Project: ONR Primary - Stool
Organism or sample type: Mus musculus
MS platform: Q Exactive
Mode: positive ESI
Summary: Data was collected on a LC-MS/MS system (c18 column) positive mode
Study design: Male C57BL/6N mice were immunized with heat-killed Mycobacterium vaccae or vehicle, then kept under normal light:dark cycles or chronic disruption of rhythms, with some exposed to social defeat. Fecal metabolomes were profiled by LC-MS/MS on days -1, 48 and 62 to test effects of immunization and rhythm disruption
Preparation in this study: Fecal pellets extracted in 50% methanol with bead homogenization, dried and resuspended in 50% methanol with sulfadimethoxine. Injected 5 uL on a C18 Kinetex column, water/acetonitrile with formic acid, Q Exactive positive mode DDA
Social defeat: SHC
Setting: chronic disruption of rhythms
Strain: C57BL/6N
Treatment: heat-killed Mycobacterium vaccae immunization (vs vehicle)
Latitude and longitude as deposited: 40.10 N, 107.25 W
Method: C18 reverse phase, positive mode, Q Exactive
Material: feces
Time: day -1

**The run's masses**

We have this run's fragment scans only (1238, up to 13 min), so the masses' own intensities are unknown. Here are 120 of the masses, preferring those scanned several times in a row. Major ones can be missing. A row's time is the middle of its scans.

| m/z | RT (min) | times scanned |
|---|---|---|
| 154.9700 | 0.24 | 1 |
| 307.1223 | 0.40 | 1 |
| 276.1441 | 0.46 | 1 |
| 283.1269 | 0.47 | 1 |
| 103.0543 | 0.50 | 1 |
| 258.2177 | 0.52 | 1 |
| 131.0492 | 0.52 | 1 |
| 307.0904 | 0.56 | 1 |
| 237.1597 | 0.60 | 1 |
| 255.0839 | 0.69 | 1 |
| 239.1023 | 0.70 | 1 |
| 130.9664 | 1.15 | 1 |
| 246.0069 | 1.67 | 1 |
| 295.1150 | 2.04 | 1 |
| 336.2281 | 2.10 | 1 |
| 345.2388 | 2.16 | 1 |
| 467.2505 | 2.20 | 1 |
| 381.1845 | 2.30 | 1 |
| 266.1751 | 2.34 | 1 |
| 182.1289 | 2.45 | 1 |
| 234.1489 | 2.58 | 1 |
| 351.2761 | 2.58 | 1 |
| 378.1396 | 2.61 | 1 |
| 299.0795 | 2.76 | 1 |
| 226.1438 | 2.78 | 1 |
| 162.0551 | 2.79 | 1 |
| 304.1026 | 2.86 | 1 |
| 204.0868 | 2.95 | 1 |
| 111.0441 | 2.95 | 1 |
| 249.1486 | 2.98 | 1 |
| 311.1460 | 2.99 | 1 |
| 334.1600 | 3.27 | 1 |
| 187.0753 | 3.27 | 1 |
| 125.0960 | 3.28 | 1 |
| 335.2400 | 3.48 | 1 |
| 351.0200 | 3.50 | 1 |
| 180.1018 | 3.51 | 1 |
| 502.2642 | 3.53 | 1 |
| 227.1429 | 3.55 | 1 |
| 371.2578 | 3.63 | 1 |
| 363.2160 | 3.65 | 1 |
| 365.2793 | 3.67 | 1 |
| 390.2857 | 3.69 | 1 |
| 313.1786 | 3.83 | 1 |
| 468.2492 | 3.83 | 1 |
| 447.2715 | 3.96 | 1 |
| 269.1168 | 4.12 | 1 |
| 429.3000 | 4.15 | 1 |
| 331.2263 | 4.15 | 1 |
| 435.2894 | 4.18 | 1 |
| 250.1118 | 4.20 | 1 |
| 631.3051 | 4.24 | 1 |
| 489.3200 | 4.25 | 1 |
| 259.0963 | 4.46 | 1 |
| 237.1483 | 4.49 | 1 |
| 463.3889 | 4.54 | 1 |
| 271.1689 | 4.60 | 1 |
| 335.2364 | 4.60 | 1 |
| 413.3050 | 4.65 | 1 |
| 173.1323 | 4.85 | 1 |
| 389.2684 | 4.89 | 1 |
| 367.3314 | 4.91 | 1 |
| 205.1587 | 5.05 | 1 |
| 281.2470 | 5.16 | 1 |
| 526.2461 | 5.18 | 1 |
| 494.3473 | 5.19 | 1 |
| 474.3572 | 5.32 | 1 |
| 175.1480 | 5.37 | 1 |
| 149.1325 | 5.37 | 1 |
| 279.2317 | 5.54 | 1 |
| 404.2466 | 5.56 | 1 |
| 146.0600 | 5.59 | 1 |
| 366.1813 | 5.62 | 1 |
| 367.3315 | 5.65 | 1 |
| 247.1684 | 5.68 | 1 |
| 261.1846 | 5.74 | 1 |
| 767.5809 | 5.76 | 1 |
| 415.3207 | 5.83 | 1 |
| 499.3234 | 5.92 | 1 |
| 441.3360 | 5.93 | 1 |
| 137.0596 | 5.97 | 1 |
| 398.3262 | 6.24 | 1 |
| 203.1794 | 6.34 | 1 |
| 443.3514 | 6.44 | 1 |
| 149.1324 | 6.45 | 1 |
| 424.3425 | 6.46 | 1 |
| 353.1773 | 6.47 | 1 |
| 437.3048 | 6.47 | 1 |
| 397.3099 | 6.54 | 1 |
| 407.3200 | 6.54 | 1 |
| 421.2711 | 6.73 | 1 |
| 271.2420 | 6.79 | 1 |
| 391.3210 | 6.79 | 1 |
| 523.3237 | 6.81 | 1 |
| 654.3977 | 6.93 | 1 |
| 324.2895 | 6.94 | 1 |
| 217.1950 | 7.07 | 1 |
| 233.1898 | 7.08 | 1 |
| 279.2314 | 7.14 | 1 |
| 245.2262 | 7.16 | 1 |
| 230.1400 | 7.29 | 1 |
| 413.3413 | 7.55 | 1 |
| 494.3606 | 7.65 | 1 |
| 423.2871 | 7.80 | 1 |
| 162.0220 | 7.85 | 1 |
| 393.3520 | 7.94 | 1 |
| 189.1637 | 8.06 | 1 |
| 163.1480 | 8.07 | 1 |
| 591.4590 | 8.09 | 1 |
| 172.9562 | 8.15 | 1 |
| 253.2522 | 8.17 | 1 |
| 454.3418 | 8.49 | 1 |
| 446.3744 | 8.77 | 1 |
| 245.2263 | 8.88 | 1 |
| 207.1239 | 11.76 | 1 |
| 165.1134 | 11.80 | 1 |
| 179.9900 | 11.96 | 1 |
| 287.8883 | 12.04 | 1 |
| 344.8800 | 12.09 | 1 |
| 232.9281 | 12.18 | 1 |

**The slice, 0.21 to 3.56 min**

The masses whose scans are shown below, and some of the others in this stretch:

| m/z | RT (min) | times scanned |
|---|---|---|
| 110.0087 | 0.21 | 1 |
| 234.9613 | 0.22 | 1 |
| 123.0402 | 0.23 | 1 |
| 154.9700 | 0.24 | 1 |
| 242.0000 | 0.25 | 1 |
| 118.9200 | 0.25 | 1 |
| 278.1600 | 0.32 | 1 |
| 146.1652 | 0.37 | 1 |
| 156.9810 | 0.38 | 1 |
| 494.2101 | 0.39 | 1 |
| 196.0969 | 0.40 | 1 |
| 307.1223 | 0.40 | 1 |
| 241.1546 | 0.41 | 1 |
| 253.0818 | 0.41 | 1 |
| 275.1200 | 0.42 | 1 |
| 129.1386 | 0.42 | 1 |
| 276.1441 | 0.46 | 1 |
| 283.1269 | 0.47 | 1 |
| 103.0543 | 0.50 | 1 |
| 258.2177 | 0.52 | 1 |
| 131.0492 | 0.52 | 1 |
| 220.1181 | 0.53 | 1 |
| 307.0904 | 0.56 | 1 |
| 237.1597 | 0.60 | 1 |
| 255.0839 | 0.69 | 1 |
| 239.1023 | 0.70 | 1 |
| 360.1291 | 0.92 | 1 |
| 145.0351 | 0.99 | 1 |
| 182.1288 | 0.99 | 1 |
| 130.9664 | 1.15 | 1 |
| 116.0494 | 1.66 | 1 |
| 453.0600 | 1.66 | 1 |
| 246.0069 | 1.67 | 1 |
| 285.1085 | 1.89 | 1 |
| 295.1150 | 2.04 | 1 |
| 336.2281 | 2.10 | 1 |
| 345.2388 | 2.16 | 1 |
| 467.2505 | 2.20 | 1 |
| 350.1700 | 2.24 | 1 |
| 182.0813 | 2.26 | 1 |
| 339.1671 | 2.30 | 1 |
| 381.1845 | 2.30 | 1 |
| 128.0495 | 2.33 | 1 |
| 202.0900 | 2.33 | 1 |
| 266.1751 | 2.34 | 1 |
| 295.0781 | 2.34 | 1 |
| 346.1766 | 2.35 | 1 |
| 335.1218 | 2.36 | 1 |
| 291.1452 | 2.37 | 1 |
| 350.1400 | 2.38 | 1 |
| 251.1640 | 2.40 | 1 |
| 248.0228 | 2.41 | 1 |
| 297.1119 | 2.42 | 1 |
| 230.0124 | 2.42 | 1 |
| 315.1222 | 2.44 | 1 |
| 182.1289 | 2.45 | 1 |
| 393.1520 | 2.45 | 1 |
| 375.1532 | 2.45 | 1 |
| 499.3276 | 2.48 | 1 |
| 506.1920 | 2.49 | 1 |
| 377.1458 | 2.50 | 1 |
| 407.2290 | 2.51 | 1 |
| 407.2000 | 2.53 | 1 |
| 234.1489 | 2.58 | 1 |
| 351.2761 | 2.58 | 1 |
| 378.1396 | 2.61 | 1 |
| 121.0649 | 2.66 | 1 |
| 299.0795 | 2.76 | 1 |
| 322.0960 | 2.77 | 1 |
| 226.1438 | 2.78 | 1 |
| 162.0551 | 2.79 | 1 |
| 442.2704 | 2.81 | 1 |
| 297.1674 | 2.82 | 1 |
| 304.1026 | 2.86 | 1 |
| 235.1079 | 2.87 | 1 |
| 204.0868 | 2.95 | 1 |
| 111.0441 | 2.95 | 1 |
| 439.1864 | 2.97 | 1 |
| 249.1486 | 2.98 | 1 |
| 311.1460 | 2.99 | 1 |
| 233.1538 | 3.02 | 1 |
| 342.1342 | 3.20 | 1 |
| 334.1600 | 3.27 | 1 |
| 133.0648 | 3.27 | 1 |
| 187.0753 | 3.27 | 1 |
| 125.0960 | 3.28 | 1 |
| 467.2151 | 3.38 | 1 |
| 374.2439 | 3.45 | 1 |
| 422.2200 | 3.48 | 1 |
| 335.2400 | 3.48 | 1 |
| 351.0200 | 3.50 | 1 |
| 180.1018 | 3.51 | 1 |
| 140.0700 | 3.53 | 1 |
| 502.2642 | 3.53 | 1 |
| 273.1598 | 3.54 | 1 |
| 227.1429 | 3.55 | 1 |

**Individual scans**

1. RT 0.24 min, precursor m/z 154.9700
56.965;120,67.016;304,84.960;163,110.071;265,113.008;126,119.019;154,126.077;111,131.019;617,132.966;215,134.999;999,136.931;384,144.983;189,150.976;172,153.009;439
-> No confident match or formula.

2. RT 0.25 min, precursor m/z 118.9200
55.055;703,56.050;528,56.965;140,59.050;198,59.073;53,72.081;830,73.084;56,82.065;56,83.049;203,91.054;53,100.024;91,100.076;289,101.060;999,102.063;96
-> Unknown.

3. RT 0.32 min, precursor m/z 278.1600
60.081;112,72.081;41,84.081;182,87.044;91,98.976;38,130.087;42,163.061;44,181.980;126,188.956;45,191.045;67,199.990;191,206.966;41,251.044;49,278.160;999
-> Low-mass fragments fit 130.087 C6H12NO2+, 87.044 C4H7O2+, 84.081 C5H10N+, 72.081 C4H10N+, 60.081 C3H10N+.

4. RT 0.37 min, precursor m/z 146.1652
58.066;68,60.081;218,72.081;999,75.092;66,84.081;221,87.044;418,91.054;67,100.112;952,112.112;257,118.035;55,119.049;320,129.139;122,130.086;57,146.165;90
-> [M+H]+ of C7H19N3; best candidate, uncertain: spermidine, NCCCCNCCCN.
Ranked candidates for C7H19N3 [M+H]+:
- spermidine, NCCCCNCCCN, p=0.65
- not listed, p=0.35
Peaks:
- 58.066 C3H8N+ (C4H12N2 lost)
- 60.081 C3H10N+ (C4H10N2 lost)
- 72.081 C4H10N+ (C3H10N2 lost)
- 75.092 C3H11N2+ (C4H9N lost)
- 100.112 C6H14N+ (CH6N2 lost)
- 129.139 C7H17N2+ (NH3 lost)
- 146.165 precursor

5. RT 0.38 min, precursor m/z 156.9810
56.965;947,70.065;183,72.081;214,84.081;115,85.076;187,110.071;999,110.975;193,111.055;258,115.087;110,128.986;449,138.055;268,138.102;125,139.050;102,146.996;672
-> Precursor loses CO to 128.986, CH2O2 to 110.975.

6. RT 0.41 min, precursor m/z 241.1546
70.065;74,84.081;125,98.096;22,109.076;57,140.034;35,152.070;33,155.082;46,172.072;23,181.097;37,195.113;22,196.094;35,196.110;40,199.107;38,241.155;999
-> Tentative composition C12H21N2O3+.
Peaks:
- 70.065 C4H8N+
- 84.081 C5H10N+
- 98.096 C6H12N+
- 109.076 C6H9N2+
- 140.034 C6H6NO3+
- 152.070 C8H10NO2+ (C4H11NO lost)
- 155.082 C7H11N2O2+ (C5H10O lost)
- 181.097 C9H13N2O2+ (C3H8O lost)
- 195.113 C10H15N2O2+ (C2H6O lost)
- 196.110 C11H16O3+•
- 199.107 C9H15N2O3+ (C3H6 lost)
- 241.155 precursor

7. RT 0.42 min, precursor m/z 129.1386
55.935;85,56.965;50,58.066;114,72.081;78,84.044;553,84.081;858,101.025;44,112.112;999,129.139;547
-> Appears at about the same time as scan 4, and together they fit one molecule, C7H19N3, as [M+H]+ there and [M+H-NH3]+ here. The ion is then C7H17N2+.
Ranked candidates for C7H16N2 [M+H]+:
- 3-pyrrolidin-1-ylpropan-1-amine, NCCCN1CCCC1, p=0.28
- 3-(butylideneamino)propan-1-amine, CCCC=NCCCN, p=0.04
- not listed, p=0.68
Peaks:
- 58.066 C3H8N+ (C4H9N lost)
- 72.081 C4H10N+ (C3H7N lost)
- 84.081 C5H10N+ (C2H7N lost)
- 112.112 C7H14N+ (NH3 lost)
- 129.139 precursor

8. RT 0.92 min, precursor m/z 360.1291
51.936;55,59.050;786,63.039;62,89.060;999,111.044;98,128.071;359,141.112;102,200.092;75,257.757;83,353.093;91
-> Tentative formulas, best first: C15H22NO9+, score 0.82. Under C15H22NO9+: assigned ions: 200.092 C9H14NO4+, 111.044 C6H7O2+, 89.060 C4H9O2+, 59.050 C3H7O+.

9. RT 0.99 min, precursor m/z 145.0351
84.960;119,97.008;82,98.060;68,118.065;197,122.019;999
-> Unassigned.

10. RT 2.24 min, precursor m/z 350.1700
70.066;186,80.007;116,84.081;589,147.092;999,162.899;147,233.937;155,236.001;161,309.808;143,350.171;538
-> Precursor loses C8H13NO5 to 147.092. Low-mass fragments fit 147.092 C9H11N2+, 84.081 C5H10N+, 70.066 C4H8N+.

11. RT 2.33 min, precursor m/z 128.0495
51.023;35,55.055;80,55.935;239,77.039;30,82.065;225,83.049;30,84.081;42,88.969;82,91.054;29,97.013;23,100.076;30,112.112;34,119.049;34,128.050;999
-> The ion is C9H6N+. This ion alone may not settle the call.

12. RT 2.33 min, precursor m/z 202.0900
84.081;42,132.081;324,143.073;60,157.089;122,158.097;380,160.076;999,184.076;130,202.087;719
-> Unassigned.

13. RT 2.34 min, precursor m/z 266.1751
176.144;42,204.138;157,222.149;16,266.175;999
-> Tentative composition C15H24NO3+.
Peaks:
- 176.144 C12H18N+ (C3H6O3 lost)
- 204.138 C13H18NO+ (C2H6O2 lost)
- 222.149 C13H20NO2+ (C2H4O lost)
- 266.175 precursor

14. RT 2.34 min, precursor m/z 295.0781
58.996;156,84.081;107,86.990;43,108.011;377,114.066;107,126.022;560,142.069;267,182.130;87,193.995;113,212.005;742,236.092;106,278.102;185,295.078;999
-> Ion C10H19N2O4S2+, likely [M+H]+ of C10H18N2O4S2; structure open. Likely class: Carboxylic acids and derivatives.
Ranked candidates for C10H18N2O4S2 [M+H]+:
- CCC(C)C1=NC(C(=O)NCCS(=O)(=O)O)CS1, p=0.48
- not listed, p=0.52
Peaks:
- 58.996 C2H3S+
- 84.081 C5H10N+
- 86.990 C3H3OS+
- 108.011 C2H6NO2S+
- 126.022 C2H8NO3S+
- 142.069 C7H12NS+
- 193.995 C5H8NO3S2+
- 212.005 C5H10NO4S2+ (C5H9N lost)
- 295.078 precursor

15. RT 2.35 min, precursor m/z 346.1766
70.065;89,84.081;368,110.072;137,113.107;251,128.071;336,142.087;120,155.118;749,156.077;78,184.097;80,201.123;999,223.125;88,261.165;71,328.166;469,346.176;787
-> Tentative composition C18H24N3O4+.
Ranked candidates for C18H23N3O4 [M+H]+:
- CC(=O)NC(CCCCNCC(=O)c1c[nH]c2ccccc12)C(=O)O (in silico), p=0.16
- not listed, p=0.84
Peaks:
- 70.065 C4H8N+
- 84.081 C5H10N+
- 110.072 C5H8N3+
- 113.107 C6H13N2+
- 128.071 C6H10NO2+
- 142.087 C7H12NO2+
- 155.118 C8H15N2O+
- 156.077 C6H10N3O2+
- 184.097 C9H14NO3+
- 201.123 C9H17N2O3+
- 328.166 C18H22N3O3+ (H2O lost)
- 346.176 precursor

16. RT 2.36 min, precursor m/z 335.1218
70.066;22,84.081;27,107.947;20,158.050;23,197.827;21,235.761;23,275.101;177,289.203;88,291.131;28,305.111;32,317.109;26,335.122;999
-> Likely metal adduct ion.

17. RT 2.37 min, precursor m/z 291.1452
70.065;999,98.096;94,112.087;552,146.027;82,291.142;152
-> Tentative composition C14H19N4O3+. This scan alone may not settle the call.
Peaks:
- 70.065 C4H8N+
- 98.096 C6H12N+
- 112.087 C5H10N3+
- 291.142 precursor

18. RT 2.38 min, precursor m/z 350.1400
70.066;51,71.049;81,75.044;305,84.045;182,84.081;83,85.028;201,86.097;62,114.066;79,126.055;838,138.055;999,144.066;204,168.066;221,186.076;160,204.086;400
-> Low-mass fragments fit 168.066 C8H10NO3+, 144.066 C6H10NO3+, 138.055 C7H8NO2+, 126.055 C6H8NO2+, 114.066 C4H8N3O+, 86.097 C5H12N+, 85.028 C4H5O2+, 84.081 C5H10N+, 84.045 C4H6NO+, 75.044 C3H7O2+, 71.049 C4H7O+, 70.066 C4H8N+. Tentative formulas, best first: C18H21FNO5+, score 0.22.

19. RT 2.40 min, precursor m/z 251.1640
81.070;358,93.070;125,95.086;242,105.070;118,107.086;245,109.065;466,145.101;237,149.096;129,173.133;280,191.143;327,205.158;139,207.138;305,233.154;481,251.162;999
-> Precursor loses H2O to 233.154, CH2O2 to 205.158, C2H4O2 to 191.143. Low-mass fragments fit 173.133 C13H17+, 149.096 C10H13O+, 145.101 C11H13+, 109.065 C7H9O+, 107.086 C8H11+, 105.070 C8H9+, 95.086 C7H11+, 93.070 C7H9+, 81.070 C6H9+.

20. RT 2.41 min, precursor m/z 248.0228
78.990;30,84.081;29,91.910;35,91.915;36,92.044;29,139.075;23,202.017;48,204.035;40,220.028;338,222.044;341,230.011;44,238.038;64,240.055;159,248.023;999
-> Likely calcium adduct ion: CaC10H10NO4+.

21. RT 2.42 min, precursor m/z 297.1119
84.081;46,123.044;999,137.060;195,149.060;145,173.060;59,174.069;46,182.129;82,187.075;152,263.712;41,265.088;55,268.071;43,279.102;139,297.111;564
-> Ion C18H17O4+, likely [M+H]+ of C18H16O4; structure open.
Ranked candidates for C18H16O4 [M+H]+:
- 5,6,6a,7-tetrahydrobenzo[a]anthracene-3,4,9,10-tetrol, Oc1cc2c(cc1O)CC1CCc3c(ccc(O)c3O)C1=C2, p=0.40
- 5,6,11,12-tetrahydrotetracene-1,4,7,10-tetrol, Oc1ccc(O)c2c1CC1=C(C2)Cc2c(O)ccc(O)c2C1, p=0.05
- not listed, p=0.55
Peaks:
- 123.044 C7H7O2+
- 137.060 C8H9O2+
- 149.060 C9H9O2+
- 173.060 C11H9O2+
- 187.075 C12H11O2+
- 279.102 C18H15O3+ (H2O lost)
- 297.111 precursor

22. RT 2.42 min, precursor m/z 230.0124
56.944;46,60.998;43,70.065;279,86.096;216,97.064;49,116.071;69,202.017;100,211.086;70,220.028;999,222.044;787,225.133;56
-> Not annotated.

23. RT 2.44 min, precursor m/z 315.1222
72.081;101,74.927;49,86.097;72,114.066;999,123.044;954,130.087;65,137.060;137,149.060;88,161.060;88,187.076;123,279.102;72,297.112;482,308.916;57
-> Tentative composition C18H19O5+. This ion alone may not settle the call.
Peaks:
- 123.044 C7H7O2+
- 137.060 C8H9O2+
- 149.060 C9H9O2+
- 161.060 C10H9O2+
- 187.076 C12H11O2+
- 279.102 C18H15O3+ (2 H2O lost)
- 297.112 C18H17O4+ (H2O lost)

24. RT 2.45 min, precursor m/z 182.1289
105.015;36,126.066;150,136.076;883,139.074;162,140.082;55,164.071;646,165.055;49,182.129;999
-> Ion C9H16N3O+, likely [M+H]+ of C9H15N3O; structure open.
Peaks:
- 126.066 C5H8N3O+ (C4H8 lost)
- 136.076 C8H10NO+ (CH6N2 lost)
- 139.074 C6H9N3O+•
- 140.082 C6H10N3O+ (C3H6 lost)
- 182.129 precursor

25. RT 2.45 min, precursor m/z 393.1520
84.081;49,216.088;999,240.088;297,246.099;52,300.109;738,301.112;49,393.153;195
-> [M+H]+ of C16H20N6O6; best candidate, uncertain: COC(=O)NC(C(=O)OC)C(O)Cc1c(C)nc2n(C)c3nc[nH]c3c(=O)n12.
Ranked candidates for C16H20N6O6 [M+H]+:
- COC(=O)NC(C(=O)OC)C(O)Cc1c(C)nc2n(C)c3nc[nH]c3c(=O)n12, p=0.65
- COC(=O)NC(CC(O)c1c(C)nc2n(C)c3nc[nH]c3c(=O)n12)C(=O)OC (in silico), p=0.03
- not listed, p=0.32
Peaks:
- 84.081 C5H10N+
- 216.088 C10H10N5O+
- 240.088 C12H10N5O+
- 246.099 C11H12N5O2+
- 300.109 C14H14N5O3+ (C2H7NO3 lost)
- 393.153 precursor

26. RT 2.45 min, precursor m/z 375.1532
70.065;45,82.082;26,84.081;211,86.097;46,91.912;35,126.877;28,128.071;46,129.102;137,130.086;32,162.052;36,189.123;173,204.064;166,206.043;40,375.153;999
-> Tentative composition C17H24N2NaO6+. This scan alone may not settle the call.
Peaks:
- 70.065 C4H8N+
- 84.081 C5H10N+
- 86.097 C5H12N+
- 128.071 C6H10NO2+
- 129.102 C6H13N2O+
- 130.086 C6H12NO2+
- 162.052 C7H9NNaO2+
- 189.123 C8H17N2O3+
- 204.064 C9H11NNaO3+
- 206.043 C8H9NNaO4+
- 375.153 precursor

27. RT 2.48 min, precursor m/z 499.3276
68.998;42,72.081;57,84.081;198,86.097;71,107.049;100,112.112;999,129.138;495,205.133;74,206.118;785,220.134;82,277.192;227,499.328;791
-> Tentatively O=C(CCc1ccccc1O)NCCCNCCCCNCCCNC(=O)CCc1ccccc1O or a related isomer (C28H42N4O4, [M+H]+). Likely class: Phenols.
Ranked candidates for C28H42N4O4 [M+H]+:
- O=C(CCc1ccccc1O)NCCCNCCCCNCCCNC(=O)CCc1ccccc1O, p=0.17
- NCCCNCCCCN(CCCNC(=O)CCc1ccc(O)cc1)C(=O)CCc1ccc(O)cc1 (in silico), p=0.07
- O=C(CCc1ccc(O)cc1)NCCCNCCCCNCCCNC(=O)CCc1ccc(O)cc1, p=0.04
- not listed, p=0.72
Peaks:
- 68.998 C3HO2+
- 72.081 C4H10N+
- 84.081 C5H10N+
- 86.097 C5H12N+
- 107.049 C7H7O+
- 112.112 C7H14N+
- 129.138 C7H17N2+
- 205.133 C12H17N2O+
- 206.118 C12H16NO2+
- 220.134 C13H18NO2+
- 277.192 C16H25N2O2+
- 499.328 precursor

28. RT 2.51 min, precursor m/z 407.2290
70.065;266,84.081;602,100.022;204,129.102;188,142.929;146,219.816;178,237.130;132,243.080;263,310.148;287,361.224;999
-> Tentative composition C20H31N4O5+. This scan alone may not settle the call.
Peaks:
- 70.065 C4H8N+
- 84.081 C5H10N+
- 129.102 C6H13N2O+
- 361.224 C19H29N4O3+ (CH2O2 lost)

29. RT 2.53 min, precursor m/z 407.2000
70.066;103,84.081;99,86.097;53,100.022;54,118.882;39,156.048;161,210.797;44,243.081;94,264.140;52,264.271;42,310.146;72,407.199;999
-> Low-mass fragments fit 86.097 C5H12N+, 84.081 C5H10N+, 70.066 C4H8N+.

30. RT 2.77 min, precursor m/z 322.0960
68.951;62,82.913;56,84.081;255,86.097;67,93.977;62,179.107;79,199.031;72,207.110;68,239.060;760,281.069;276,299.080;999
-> Low-mass fragments fit 86.097 C5H12N+, 84.081 C5H10N+.

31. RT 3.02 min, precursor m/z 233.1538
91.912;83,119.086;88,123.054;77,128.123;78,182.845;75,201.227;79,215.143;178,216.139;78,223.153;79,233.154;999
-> The ion is C15H21O2+.

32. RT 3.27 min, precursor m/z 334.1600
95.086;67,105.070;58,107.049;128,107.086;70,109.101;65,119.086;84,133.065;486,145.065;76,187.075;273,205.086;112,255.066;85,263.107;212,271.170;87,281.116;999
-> Low-mass fragments fit 119.086 C9H11+, 109.101 C8H13+, 107.086 C8H11+, 107.049 C7H7O+, 105.070 C8H9+, 95.086 C7H11+.

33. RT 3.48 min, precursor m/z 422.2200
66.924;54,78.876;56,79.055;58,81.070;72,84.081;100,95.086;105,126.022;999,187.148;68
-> Tentative composition C19H36NO7S+.
Peaks:
- 79.055 C6H7+
- 81.070 C6H9+
- 84.081 C5H10N+
- 95.086 C7H11+
- 126.022 C2H8NO3S+
- 187.148 C14H19+

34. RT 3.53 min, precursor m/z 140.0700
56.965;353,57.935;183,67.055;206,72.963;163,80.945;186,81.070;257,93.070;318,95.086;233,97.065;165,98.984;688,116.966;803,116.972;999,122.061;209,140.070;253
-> Precursor loses H2O to 122.061, HNCO to 97.065. Low-mass fragments fit 122.061 C7H8NO+, 97.065 C6H9O+, 93.070 C7H9+, 81.070 C6H9+, 67.055 C5H7+.

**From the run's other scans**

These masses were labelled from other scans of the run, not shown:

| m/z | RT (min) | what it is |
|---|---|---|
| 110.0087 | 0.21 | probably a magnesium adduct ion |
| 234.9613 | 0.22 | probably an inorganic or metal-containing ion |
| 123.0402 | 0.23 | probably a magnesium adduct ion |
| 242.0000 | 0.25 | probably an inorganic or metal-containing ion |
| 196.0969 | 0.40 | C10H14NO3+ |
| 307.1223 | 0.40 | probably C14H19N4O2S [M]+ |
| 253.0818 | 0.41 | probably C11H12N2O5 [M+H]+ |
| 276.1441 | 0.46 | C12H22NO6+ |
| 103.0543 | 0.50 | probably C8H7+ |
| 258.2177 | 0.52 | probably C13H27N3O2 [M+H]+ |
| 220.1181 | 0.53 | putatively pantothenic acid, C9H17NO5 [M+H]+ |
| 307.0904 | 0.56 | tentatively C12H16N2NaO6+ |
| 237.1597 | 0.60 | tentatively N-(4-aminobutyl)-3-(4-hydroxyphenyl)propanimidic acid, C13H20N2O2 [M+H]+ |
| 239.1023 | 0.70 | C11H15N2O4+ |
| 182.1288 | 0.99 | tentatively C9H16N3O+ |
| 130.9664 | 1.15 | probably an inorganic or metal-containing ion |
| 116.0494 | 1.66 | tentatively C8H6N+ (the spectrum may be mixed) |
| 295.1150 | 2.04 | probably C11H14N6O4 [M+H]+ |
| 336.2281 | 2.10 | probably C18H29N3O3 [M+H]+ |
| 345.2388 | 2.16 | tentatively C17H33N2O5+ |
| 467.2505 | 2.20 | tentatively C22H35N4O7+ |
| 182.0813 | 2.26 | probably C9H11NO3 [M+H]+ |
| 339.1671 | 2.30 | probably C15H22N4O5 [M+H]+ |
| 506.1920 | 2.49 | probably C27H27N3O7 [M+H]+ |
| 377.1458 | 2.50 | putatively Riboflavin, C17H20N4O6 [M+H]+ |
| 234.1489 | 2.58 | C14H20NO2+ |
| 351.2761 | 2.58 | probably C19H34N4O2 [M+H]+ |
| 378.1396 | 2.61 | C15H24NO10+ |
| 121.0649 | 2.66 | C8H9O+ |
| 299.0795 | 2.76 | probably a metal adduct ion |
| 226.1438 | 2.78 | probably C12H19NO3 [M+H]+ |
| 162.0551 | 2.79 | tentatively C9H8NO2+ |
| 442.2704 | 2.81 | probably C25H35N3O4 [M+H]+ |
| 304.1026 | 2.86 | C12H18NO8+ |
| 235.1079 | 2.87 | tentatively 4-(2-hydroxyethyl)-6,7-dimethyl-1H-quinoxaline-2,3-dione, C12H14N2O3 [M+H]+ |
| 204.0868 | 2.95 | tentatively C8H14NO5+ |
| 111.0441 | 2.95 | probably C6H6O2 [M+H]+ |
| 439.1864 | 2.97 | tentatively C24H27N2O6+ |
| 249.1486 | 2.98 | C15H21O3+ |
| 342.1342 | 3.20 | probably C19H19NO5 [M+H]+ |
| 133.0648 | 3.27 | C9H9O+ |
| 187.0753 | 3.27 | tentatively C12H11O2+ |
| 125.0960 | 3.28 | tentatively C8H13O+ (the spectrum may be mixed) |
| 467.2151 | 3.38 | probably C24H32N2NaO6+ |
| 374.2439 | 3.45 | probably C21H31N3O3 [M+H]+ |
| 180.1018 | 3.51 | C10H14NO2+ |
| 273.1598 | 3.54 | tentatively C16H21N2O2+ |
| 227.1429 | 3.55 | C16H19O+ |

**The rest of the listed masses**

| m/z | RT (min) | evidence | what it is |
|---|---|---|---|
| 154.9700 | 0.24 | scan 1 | unassigned |
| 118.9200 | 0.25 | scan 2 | unassigned |
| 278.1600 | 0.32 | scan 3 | unassigned |
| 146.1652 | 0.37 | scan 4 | tentatively spermidine, C7H19N3 [M+H]+ |
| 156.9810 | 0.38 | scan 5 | unassigned |
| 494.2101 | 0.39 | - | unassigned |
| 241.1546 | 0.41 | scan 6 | tentatively C12H21N2O3+ |
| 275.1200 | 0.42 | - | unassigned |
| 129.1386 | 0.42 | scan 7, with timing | probably [M+H-NH3]+ of the molecule that gives 146.1652 (tentatively spermidine) |
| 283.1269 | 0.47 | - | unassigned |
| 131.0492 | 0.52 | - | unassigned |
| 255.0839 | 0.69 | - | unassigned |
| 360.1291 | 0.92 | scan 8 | unassigned |
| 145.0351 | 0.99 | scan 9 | unassigned |
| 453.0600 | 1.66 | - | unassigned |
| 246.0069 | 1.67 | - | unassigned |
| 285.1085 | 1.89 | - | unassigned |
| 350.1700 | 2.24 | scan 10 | unassigned |
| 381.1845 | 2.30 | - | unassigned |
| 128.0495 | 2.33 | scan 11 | probably C9H6N+ |
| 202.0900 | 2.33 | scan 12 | unassigned |
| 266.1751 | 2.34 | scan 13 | tentatively C15H24NO3+ |
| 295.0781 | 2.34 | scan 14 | probably C10H18N2O4S2 [M+H]+ |
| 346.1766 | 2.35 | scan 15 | tentatively C18H24N3O4+ |
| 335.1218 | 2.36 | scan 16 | probably a metal adduct ion |
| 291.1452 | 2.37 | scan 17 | tentatively C14H19N4O3+ |
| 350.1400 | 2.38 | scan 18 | unassigned |
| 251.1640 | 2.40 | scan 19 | unassigned |
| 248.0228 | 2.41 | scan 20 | probably a calcium adduct ion |
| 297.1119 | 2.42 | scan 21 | probably C18H16O4 [M+H]+ |
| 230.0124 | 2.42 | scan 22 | unassigned |
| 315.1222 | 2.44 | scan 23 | tentatively C18H19O5+ |
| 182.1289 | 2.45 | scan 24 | probably C9H15N3O [M+H]+ |
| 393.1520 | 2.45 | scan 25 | tentatively COC(=O)NC(C(=O)OC)C(O)Cc1c(C)nc2n(C)c3nc[nH]c3c(=O)n12, C16H20N6O6 [M+H]+ |
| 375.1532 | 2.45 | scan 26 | tentatively C17H24N2NaO6+ |
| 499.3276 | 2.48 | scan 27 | tentatively O=C(CCc1ccccc1O)NCCCNCCCCNCCCNC(=O)CCc1ccccc1O or an isomer, C28H42N4O4 [M+H]+ |
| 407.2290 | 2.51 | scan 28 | tentatively C20H31N4O5+ |
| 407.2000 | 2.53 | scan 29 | unassigned |
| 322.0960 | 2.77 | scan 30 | unassigned |
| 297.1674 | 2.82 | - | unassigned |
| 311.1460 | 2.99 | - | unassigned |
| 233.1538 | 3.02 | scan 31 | probably C15H21O2+ |
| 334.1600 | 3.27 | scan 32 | unassigned |
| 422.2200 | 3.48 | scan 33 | tentatively C19H36NO7S+ |
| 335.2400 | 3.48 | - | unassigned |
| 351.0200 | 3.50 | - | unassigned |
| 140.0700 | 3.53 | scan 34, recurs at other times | unassigned (perhaps background, or a peak's tail) |
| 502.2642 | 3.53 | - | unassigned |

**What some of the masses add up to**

- At 0.37 min, 2 masses probably come from one molecule, tentatively spermidine (C7H19N3): 146.1652 [M+H]+ and 129.1386 [M+H-NH3]+.